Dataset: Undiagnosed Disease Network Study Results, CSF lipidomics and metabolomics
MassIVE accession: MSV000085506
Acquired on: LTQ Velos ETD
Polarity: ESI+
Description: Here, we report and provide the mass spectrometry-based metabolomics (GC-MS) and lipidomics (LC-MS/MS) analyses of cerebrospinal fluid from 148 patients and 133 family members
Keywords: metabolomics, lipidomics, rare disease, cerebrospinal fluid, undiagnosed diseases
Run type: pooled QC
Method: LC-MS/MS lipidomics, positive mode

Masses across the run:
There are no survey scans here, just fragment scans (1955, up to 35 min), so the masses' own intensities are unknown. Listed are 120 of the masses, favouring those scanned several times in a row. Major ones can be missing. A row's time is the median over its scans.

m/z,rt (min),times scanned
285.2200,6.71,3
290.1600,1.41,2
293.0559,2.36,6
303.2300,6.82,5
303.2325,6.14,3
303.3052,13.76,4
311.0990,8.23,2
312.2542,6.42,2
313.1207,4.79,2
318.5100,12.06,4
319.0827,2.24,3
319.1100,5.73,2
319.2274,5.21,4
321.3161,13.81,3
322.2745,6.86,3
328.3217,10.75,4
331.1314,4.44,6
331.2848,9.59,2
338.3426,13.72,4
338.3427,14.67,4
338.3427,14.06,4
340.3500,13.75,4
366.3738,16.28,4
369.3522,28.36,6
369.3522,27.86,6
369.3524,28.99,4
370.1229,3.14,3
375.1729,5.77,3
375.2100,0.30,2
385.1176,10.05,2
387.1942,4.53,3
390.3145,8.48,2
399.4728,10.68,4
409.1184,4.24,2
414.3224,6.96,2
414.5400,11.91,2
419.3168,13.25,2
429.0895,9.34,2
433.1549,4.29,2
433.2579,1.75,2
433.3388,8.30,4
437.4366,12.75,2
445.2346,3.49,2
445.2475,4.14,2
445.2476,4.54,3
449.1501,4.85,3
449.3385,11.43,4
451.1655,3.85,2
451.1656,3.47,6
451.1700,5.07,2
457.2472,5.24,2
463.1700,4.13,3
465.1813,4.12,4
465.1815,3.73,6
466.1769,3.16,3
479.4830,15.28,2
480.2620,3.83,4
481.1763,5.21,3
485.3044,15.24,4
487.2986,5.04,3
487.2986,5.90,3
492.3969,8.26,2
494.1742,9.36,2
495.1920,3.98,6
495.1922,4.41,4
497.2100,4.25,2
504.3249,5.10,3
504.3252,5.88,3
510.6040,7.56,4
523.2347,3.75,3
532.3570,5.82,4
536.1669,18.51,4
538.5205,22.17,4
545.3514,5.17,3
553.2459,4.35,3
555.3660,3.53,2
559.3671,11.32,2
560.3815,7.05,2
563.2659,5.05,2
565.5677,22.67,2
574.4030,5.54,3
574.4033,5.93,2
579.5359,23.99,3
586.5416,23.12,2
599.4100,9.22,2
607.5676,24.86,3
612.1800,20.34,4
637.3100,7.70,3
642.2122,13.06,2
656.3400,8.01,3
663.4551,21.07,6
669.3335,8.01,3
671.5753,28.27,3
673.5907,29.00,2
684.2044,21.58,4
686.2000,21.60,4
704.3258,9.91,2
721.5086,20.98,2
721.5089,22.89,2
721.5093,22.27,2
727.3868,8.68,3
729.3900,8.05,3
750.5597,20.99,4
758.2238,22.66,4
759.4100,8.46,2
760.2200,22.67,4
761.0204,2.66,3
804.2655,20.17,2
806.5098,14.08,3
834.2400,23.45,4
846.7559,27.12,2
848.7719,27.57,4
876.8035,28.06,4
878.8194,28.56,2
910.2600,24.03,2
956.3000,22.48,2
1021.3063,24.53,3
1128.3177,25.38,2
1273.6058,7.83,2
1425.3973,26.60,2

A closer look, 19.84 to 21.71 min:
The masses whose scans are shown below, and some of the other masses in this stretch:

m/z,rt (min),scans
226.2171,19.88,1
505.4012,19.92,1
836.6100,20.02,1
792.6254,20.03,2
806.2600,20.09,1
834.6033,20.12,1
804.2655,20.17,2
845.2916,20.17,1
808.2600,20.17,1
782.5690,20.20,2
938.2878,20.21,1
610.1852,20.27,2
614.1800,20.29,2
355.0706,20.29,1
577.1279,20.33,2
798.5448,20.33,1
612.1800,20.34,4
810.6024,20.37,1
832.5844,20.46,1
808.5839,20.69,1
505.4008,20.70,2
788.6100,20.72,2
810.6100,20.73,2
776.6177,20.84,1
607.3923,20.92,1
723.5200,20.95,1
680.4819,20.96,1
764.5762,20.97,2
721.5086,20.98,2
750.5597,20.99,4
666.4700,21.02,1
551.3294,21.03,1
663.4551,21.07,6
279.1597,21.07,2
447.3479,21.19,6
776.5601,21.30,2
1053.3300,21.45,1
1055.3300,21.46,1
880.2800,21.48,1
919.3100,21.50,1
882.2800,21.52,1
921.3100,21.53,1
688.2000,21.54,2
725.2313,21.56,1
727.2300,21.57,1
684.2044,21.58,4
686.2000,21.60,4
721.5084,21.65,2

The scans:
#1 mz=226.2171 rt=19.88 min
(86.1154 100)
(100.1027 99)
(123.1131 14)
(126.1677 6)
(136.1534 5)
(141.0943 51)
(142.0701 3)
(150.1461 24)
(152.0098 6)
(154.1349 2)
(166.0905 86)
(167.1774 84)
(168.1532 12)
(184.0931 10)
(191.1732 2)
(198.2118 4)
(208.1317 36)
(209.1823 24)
Best ion formula, uncertain: C14H28NO+. A better scan would help confirm this.

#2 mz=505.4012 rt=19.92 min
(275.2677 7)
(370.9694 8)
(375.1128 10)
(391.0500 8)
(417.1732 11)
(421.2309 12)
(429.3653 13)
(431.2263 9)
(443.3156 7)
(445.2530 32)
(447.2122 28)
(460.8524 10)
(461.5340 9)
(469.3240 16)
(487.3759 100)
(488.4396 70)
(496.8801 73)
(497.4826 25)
Best ion formula, uncertain: C30H53N2O4+. A better scan would help confirm this. Much of the strong signal is not assigned to this ion.

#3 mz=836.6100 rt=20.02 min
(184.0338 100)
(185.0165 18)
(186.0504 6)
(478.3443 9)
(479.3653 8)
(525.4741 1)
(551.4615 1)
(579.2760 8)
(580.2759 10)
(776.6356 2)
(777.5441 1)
Best ion formula, uncertain: C48H85NO8P+. The selected precursor is its M+2 isotope peak.

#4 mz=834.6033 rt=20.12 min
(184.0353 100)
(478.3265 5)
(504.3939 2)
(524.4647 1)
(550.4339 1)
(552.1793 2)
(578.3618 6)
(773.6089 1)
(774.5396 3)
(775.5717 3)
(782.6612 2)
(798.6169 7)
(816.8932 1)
Best ion formula, uncertain: C48H85NO8P+.

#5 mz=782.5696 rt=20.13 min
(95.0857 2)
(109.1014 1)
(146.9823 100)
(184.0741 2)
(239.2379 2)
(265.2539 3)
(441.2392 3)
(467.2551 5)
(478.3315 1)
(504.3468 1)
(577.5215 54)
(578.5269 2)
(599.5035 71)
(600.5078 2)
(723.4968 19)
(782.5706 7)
[M+Na]+ of PC 34:1, C42H82NO8P. Estimated probability 0.97.
Peaks: 146.9823 C2H5NaO4P+; 467.2551 C23H41NaO6P+; 577.5215 C37H69O4+; 723.4968 C39H73NaO8P+; 782.5706 C42H82NNaO8P+ (precursor)

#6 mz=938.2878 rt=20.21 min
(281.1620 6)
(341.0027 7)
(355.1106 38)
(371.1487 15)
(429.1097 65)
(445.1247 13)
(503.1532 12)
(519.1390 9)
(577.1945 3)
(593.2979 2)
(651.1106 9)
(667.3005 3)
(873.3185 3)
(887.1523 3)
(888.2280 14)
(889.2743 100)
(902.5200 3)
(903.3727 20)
Reads as siloxane background ion. A better scan would help confirm this. Estimated probability 0.93.

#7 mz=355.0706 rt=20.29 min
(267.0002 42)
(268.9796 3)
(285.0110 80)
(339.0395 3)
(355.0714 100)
Reads as siloxane background ion. Estimated probability 0.95.

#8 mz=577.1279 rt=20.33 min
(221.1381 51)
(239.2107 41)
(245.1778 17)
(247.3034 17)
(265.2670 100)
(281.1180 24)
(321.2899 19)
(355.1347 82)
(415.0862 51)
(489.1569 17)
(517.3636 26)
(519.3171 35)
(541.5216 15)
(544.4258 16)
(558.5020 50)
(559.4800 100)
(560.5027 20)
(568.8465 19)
Reads as siloxane background ion. A better scan would help confirm this. Estimated probability 0.93.

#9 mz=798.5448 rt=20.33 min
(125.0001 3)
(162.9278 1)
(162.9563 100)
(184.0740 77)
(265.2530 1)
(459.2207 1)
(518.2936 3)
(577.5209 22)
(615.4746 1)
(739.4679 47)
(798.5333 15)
Ion C42H82KNO8P+, likely [M+K]+ of C42H82NO8P; structure open. Estimated probability 0.88.
Peaks: 162.9563 C2H5KO4P+; 577.5209 C37H69O4+; 739.4679 C39H73KO8P+

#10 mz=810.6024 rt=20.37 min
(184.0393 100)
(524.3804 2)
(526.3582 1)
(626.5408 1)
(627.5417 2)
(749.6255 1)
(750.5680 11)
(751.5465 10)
Ion C46H85NO8P+, likely [M+H]+ of C46H84NO8P; structure open. Estimated probability 0.81.
Peaks: 184.0393 C11H6NO2+

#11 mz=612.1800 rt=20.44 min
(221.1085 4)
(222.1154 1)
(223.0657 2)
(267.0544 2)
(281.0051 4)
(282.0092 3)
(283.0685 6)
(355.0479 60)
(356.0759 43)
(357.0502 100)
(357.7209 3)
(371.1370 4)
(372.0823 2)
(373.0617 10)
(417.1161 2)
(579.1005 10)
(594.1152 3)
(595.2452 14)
Unknown.

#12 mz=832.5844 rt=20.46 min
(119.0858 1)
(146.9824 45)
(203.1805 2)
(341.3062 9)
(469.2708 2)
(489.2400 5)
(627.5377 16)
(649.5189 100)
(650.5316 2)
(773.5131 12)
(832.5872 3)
A weak lead: PC 38:4, C46H84NO8P, [M+Na]+. Estimated probability 0.50.
Peaks: 146.9824 C2H5NaO4P+; 341.3062 C21H41O3+; 489.2400 C25H39NaO6P+; 627.5377 C41H71O4+; 773.5131 C43H75NaO8P+; 832.5872 C46H84NNaO8P+ (precursor)

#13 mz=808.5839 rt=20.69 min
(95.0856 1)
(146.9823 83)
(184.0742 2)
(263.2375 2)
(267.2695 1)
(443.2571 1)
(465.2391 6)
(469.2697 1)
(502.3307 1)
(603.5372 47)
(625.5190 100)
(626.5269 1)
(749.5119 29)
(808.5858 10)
Best ion formula, uncertain: C44H84NNaO8P+. Estimated probability 0.64.
Peaks: 146.9823 C2H5NaO4P+; 465.2391 C23H39NaO6P+; 603.5372 C39H71O4+; 749.5119 C41H75NaO8P+; 808.5858 C44H84NNaO8P+ (precursor)

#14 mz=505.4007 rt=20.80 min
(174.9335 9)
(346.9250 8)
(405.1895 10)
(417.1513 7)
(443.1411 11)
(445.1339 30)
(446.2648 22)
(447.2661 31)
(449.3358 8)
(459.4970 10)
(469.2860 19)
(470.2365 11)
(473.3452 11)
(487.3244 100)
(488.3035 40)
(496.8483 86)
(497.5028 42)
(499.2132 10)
Best ion formula, uncertain: C30H53N2O4+. A better scan would help confirm this.

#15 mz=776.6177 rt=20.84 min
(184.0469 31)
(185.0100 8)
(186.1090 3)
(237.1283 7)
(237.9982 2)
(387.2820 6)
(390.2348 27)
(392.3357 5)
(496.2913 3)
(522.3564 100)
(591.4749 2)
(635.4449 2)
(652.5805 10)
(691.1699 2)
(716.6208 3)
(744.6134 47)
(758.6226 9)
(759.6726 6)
A weak lead: PC 35:0, C43H86NO8P, [M+H]+. Estimated probability 0.58.
Peaks: 237.1283 C17H17O+; 522.3564 C26H53NO7P+; 652.5805 C40H79NO3P+

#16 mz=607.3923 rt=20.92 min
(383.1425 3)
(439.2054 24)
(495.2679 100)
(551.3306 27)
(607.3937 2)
Ion C38H56O4P+, likely [M+H]+ of C38H55O4P; structure open. Estimated probability 0.88.
Candidates for C38H55O4P [M+H]+, with the chance of each: CC(C)(C)c1ccc(OP(=O)(Oc2ccc(C(C)(C)C)cc2C(C)(C)C)Oc2ccc(C(C)(C)C)cc2C(C)(C)C)cc1 (in silico) 0.16; (2-tert-butylphenyl) bis(2,4-ditert-butylphenyl) phosphate, CC(C)(C)c1ccc(OP(=O)(Oc2ccccc2C(C)(C)C)Oc2ccc(C(C)(C)C)cc2C(C)(C)C)c(C(C)(C)C)c1 0.04; something else 0.80
Peaks: 439.2054 C26H32O4P+; 495.2679 C30H40O4P+; 551.3306 C34H48O4P+; 607.3937 C38H56O4P+ (precursor)

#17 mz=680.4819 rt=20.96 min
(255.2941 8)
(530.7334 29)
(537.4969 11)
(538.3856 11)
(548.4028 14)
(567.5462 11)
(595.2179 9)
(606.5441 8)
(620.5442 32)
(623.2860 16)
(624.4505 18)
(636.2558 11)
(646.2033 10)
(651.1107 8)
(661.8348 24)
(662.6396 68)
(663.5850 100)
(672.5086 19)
Best ion formula, uncertain: C42H67NO4P+. This ion alone may not settle the call.

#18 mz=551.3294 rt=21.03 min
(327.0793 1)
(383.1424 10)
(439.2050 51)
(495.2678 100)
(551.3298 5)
Ion C34H48O4P+, likely [M+H]+ of C34H47O4P; structure open. Estimated probability 0.75.
Candidates for C34H47O4P [M+H]+, with the chance of each: bis(2,4-ditert-butylphenyl) phenyl phosphate, CC(C)(C)c1ccc(OP(=O)(Oc2ccccc2)Oc2ccc(C(C)(C)C)cc2C(C)(C)C)c(C(C)(C)C)c1 0.28; CC(C)(C)c1ccc(OP(=O)(Oc2ccc(C(C)(C)C)cc2)Oc2ccc(C(C)(C)C)cc2C(C)(C)C)cc1 (in silico) 0.03; something else 0.69
Peaks: 383.1424 C22H24O4P+; 439.2050 C26H32O4P+; 495.2678 C30H40O4P+; 551.3298 C34H48O4P+ (precursor)

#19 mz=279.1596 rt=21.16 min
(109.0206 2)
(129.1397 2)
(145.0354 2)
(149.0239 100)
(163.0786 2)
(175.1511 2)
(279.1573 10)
Ion C16H23O4+, likely [M+H]+ of C16H22O4; structure open. Estimated probability 0.91. Class: Benzene and substituted derivatives.
Peaks: 149.0239 C8H5O3+; 279.1573 C16H23O4+ (precursor)

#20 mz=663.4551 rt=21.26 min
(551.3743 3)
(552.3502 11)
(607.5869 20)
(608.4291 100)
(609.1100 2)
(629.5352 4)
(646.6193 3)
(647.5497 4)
The ion is C42H64O4P+. A better scan would help confirm this. Much of the strong signal is not assigned to this ion.

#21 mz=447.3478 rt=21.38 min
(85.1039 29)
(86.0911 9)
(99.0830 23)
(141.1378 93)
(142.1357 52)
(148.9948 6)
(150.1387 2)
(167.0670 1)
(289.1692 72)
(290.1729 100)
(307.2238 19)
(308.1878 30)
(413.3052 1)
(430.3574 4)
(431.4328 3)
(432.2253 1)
Best ion formula, uncertain: C28H47O4+. Much of the strong signal is not assigned to this ion.

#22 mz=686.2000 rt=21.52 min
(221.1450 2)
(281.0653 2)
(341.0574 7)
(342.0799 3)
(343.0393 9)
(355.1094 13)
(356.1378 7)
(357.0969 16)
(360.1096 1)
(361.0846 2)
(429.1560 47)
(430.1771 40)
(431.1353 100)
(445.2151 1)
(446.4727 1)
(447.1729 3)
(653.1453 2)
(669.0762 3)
Reads as siloxane background ion. A better scan would help confirm this. Estimated probability 0.91.

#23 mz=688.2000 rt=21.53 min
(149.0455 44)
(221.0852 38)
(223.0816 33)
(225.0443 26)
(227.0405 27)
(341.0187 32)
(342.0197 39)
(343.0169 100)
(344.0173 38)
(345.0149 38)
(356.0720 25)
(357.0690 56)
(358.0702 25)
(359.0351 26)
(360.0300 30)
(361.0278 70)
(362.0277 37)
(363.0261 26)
Fragments with one fitting formula: 149.0455 C5H9O5+.

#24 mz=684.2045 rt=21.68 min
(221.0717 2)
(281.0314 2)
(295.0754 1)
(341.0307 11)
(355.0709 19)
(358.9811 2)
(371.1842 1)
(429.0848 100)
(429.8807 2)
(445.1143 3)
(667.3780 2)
Reads as siloxane background ion. A better scan would help confirm this. Estimated probability 0.93.

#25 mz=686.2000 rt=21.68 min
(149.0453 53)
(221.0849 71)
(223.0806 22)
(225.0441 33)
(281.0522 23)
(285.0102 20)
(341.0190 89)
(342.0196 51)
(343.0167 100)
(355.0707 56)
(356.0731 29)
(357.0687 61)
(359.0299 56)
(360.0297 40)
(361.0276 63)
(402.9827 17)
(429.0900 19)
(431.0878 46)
Fragments with one fitting formula: 149.0453 C5H9O5+.

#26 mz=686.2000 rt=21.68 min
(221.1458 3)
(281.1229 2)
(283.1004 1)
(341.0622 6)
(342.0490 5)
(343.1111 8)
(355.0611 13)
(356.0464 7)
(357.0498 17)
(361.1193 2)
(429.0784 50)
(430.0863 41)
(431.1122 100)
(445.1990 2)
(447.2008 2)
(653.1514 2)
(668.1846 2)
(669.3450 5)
Reads as siloxane background ion. A better scan would help confirm this. Estimated probability 0.69.

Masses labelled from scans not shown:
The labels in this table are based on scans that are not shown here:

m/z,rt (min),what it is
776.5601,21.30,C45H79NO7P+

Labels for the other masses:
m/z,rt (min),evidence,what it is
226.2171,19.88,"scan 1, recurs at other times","tentatively C14H28NO+ (perhaps background, or a peak's tail)"
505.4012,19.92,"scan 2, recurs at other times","tentatively C30H53N2O4+ (the spectrum may be mixed) (perhaps background, or a peak's tail)"
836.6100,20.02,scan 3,perhaps an isotope peak of C48H85NO8P+
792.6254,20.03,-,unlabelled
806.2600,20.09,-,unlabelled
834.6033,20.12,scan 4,tentatively C48H85NO8P+
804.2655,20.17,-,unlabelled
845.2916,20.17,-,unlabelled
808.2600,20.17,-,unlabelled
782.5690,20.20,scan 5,"PC 34:1, C42H82NO8P [M+Na]+"
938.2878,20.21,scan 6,probably a siloxane background ion
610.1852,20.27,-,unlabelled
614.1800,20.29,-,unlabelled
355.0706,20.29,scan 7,probably a siloxane background ion
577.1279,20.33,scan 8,probably a siloxane background ion
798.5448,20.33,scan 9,probably C42H82NO8P [M+K]+
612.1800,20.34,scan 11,unlabelled
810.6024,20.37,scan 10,probably C46H84NO8P [M+H]+
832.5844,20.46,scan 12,"tentatively PC 38:4, C46H84NO8P [M+Na]+"
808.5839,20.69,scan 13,tentatively C44H84NNaO8P+
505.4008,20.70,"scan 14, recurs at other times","tentatively C30H53N2O4+ (perhaps background, or a peak's tail)"
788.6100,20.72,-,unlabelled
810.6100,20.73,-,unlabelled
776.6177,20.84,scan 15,"tentatively PC 35:0, C43H86NO8P [M+H]+"
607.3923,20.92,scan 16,probably C38H55O4P [M+H]+
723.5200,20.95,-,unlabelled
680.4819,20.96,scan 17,tentatively C42H67NO4P+
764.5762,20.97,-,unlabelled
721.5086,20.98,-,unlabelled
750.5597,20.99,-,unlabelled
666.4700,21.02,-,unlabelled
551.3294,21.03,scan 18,probably C34H47O4P [M+H]+
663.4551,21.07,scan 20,probably C42H64O4P+ (the spectrum may be mixed)
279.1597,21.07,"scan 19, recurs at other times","probably C16H22O4 [M+H]+ (perhaps background, or a peak's tail)"
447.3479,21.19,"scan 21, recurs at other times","tentatively C28H47O4+ (the spectrum may be mixed) (perhaps background, or a peak's tail)"
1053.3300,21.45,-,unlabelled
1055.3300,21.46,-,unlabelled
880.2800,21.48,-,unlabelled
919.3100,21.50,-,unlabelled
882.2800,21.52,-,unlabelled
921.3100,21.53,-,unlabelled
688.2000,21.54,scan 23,unlabelled
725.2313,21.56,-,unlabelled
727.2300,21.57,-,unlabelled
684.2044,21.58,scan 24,probably a siloxane background ion
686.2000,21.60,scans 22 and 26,probably a siloxane background ion
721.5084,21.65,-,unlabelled